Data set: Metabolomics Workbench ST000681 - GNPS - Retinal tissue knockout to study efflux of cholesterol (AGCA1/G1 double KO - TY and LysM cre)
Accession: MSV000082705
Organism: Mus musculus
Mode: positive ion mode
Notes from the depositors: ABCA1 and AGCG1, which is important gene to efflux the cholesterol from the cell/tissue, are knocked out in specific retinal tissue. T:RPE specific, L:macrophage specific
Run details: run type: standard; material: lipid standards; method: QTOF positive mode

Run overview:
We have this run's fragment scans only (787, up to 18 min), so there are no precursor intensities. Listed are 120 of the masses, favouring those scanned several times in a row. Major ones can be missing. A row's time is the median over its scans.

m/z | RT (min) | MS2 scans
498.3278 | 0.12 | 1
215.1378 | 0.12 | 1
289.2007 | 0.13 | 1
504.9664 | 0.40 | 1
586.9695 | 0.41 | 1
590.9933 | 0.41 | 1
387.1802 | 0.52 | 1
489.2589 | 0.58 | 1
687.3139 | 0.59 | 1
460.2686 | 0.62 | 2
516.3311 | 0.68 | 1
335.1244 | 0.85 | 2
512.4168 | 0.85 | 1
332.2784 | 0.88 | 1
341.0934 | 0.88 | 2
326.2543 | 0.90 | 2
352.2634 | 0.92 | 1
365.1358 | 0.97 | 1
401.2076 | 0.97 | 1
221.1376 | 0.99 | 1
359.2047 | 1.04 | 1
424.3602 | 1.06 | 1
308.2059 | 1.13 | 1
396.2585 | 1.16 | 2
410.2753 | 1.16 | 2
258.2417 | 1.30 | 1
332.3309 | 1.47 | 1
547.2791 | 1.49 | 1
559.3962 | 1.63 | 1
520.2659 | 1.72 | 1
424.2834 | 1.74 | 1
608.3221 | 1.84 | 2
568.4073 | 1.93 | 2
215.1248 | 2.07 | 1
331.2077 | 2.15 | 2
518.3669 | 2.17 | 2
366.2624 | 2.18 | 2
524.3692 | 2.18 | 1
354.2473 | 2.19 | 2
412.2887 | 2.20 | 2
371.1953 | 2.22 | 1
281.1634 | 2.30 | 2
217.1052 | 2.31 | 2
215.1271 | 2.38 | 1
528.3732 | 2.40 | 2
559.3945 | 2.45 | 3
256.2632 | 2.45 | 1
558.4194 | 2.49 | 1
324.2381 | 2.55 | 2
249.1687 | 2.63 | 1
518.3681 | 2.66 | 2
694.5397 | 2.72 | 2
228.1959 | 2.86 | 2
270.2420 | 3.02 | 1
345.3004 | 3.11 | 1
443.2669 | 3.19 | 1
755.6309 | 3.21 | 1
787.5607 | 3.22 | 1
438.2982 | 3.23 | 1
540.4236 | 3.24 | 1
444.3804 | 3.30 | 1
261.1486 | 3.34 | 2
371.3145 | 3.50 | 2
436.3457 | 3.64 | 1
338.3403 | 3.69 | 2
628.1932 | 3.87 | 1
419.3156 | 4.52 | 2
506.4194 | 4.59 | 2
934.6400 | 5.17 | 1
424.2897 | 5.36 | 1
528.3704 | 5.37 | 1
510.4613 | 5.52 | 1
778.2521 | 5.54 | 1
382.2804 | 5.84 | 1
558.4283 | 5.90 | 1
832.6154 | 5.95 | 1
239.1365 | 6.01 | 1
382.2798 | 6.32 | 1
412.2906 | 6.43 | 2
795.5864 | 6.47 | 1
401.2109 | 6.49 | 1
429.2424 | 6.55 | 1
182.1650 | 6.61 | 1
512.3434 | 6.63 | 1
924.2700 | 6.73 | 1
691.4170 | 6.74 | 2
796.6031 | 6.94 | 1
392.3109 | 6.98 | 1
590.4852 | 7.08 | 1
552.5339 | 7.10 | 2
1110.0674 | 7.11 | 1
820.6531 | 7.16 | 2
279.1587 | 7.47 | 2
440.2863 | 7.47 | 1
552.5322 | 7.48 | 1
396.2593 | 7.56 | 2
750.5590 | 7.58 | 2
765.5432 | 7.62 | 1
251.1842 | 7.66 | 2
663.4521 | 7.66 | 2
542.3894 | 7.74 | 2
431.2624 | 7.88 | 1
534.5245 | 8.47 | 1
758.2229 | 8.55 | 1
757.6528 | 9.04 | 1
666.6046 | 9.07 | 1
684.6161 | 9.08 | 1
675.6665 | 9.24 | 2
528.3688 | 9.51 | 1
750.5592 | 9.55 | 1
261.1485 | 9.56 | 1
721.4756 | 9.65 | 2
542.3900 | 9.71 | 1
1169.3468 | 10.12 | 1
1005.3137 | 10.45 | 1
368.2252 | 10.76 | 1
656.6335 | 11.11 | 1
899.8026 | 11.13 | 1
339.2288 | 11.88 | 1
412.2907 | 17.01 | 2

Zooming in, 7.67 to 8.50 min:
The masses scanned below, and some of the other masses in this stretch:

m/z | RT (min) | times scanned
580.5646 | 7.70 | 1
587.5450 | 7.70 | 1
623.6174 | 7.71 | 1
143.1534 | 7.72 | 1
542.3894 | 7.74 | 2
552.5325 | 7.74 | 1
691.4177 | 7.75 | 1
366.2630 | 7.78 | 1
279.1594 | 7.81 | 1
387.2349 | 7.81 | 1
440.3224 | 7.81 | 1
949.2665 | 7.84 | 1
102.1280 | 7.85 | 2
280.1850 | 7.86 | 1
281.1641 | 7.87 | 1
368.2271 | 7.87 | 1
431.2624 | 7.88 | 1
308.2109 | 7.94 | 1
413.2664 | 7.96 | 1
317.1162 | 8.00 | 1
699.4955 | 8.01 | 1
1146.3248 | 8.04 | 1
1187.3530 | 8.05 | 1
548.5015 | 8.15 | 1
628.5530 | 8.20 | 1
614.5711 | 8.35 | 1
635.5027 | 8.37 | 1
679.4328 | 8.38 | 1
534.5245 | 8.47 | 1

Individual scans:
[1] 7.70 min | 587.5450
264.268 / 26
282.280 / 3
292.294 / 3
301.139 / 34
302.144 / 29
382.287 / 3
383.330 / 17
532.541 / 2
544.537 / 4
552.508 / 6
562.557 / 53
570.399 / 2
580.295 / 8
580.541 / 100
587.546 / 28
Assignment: Ion formula probably C36H72N2NaO2+. This ion alone may not settle the call. Much of the strong signal is not assigned to this ion.

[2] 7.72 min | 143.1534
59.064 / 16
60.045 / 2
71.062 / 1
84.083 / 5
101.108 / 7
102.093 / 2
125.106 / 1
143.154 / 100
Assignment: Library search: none. Formula: undetermined. Small ions: 101.108 C5H13N2+.

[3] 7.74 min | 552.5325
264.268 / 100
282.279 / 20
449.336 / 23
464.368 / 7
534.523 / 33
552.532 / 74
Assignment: Level 3: Cer 18:1;O2/17:0 | C35H69NO3 | [M+H]+.
Peaks:
264.268: C18H34N+
282.279: C18H36NO+
534.523: C35H68NO2+
552.532: C35H70NO3+ (precursor)

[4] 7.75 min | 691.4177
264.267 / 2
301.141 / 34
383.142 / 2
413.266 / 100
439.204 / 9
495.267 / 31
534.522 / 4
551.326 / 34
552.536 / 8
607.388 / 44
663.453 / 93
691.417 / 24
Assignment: The ion is C40H60NaO8+. This scan alone may not settle the call. Much of the strong signal is not assigned to this ion.

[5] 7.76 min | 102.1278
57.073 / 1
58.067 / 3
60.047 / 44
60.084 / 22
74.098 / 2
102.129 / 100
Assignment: Ion formula probably C6H16N+.

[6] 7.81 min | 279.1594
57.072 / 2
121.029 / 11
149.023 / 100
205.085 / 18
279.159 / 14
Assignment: C16H23O4+; most likely C16H22O4 as [M+H]+. No structure assigned.
Structure candidates for C16H22O4 [M+H]+, most likely first:
Octyl hydrogen phthalate, CCCCCCCCOC(=O)c1ccccc1C(=O)O: 0.49
Dibutyl phthalate, CCCCOC(=O)c1ccccc1C(=O)OCCCC: 0.09
none of these: 0.42
Peaks:
121.029: C7H5O2+
149.023: C8H5O3+
205.085: C12H13O3+
279.159: C16H23O4+ (precursor)

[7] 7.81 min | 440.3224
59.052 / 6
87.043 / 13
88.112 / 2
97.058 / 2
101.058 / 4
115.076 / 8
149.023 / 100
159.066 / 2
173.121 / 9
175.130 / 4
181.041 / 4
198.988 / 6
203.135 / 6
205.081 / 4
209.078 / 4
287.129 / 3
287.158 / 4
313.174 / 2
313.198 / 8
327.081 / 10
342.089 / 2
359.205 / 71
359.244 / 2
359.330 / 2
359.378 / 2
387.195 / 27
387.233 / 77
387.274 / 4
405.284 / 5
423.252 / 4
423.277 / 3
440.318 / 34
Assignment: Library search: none. Formula: undetermined. Small ions: 115.076 C6H11O2+, 87.043 C4H7O2+.

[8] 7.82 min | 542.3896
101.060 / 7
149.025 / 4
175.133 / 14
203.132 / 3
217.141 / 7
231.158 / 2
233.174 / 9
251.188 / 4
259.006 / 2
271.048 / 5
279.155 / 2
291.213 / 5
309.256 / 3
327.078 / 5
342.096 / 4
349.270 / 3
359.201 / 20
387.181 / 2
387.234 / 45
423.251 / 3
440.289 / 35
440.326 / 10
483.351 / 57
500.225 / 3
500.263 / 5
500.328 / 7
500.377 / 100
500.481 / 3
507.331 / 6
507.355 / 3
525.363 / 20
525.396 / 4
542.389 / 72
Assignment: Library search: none. Formula: undetermined. Mass differences fit NH3 to 525.363, C2H2O to 500.377.

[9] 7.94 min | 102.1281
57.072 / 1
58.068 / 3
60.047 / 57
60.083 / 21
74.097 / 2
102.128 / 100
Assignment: Ion formula probably C6H16N+.

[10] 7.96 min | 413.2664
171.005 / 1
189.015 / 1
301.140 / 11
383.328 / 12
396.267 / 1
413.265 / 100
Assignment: The ion is C24H38NaO4+.

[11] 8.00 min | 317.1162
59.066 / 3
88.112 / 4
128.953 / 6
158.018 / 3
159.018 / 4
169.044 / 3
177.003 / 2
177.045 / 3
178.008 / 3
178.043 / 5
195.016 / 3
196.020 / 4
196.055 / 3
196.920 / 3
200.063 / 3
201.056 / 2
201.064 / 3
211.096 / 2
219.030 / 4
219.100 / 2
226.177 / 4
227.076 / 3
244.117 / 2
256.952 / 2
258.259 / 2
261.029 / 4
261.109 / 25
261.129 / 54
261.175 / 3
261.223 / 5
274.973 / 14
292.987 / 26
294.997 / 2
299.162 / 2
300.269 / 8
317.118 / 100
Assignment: Ion formula probably C16H22KO4+. This scan alone may not settle the call.

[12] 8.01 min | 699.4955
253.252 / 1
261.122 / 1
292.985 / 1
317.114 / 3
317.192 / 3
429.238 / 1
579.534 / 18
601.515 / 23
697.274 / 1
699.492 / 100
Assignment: C37H73NaO8P+; most likely C37H73O8P as [M+Na]+. No structure assigned.
Peaks:
579.534: C35H72NaO4+
601.515: C37H70NaO4+
699.492: C37H73NaO8P+ (precursor)

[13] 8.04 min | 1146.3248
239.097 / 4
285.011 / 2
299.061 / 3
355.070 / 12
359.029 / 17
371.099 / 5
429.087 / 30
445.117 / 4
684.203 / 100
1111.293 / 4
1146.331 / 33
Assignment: Likely siloxane background ion. This scan alone may not settle the call.

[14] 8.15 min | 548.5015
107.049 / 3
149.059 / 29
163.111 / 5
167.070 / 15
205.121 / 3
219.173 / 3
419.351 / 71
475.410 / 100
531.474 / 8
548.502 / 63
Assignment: The ion is C35H66NO3+.
Peaks:
149.059: C9H9O2+
163.111: C11H15O+
167.070: C9H11O3+
419.351: C27H47O3+
531.474: C35H63O3+
548.502: C35H66NO3+ (precursor)

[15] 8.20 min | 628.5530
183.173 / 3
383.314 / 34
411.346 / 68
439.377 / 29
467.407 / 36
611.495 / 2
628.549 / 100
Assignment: [M+NH4]+ of TG 34:0, C37H70O6 (rule-based lipid annotation).
Peaks:
183.173: C12H23O+
383.314: C23H43O4+
411.346: C25H47O4+
439.377: C27H51O4+
467.407: C29H55O4+
628.549: C37H74NO6+ (precursor)

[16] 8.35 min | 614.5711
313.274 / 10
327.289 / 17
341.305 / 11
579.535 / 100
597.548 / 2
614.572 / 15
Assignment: Ion formula probably C37H76NO5+.
Peaks:
313.274: C19H37O3+
327.289: C20H39O3+
341.305: C21H41O3+
579.535: C37H71O4+
614.572: C37H76NO5+ (precursor)

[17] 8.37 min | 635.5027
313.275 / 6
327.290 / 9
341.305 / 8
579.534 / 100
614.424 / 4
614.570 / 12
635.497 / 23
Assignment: Ion formula probably C37H72KO5+.
Peaks:
313.275: C19H37O3+
327.290: C20H39O3+
341.305: C21H41O3+
579.534: C37H71O4+
635.497: C37H72KO5+ (precursor)

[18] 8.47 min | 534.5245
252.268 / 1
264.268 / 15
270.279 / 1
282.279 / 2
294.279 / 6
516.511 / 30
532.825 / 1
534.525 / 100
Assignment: The fragments point to ceramide: Cer 18:1;O2/17:0, C35H69NO3, [M+H-H2O]+.
Peaks:
252.268: C17H34N+
264.268: C18H34N+
282.279: C18H36NO+
294.279: C19H36NO+
516.511: C35H66NO+
534.525: C35H68NO2+ (precursor)

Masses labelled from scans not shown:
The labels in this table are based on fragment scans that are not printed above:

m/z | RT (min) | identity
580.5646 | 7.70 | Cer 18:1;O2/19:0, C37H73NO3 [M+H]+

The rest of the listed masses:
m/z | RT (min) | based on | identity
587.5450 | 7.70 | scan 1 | tentatively C36H72N2NaO2+ (the spectrum may be mixed)
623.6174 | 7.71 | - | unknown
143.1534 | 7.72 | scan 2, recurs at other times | unknown (perhaps background, or a peak's tail)
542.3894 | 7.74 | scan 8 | unknown
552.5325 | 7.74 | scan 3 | Cer 18:1;O2/17:0, C35H69NO3 [M+H]+
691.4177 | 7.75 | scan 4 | probably C40H60NaO8+ (the spectrum may be mixed)
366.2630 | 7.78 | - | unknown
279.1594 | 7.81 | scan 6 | probably C16H22O4 [M+H]+
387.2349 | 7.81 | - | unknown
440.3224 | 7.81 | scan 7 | unknown
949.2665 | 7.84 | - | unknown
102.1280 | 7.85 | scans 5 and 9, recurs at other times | tentatively C6H16N+ (perhaps background, or a peak's tail)
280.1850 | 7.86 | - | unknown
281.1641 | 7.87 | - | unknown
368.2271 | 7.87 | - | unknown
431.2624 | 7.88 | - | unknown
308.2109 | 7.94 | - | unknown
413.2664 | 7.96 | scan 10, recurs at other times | probably C24H38NaO4+ (perhaps background, or a peak's tail)
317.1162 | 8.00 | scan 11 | tentatively C16H22KO4+
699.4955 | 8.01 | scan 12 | probably C37H73O8P [M+Na]+
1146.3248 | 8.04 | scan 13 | probably a siloxane background ion
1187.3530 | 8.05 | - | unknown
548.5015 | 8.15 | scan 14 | C35H66NO3+
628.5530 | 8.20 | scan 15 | TG 34:0, C37H70O6 [M+NH4]+
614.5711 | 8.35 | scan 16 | tentatively C37H76NO5+
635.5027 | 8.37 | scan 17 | tentatively C37H72KO5+
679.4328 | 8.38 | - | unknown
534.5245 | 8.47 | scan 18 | Cer 18:1;O2/17:0, C35H69NO3 [M+H-H2O]+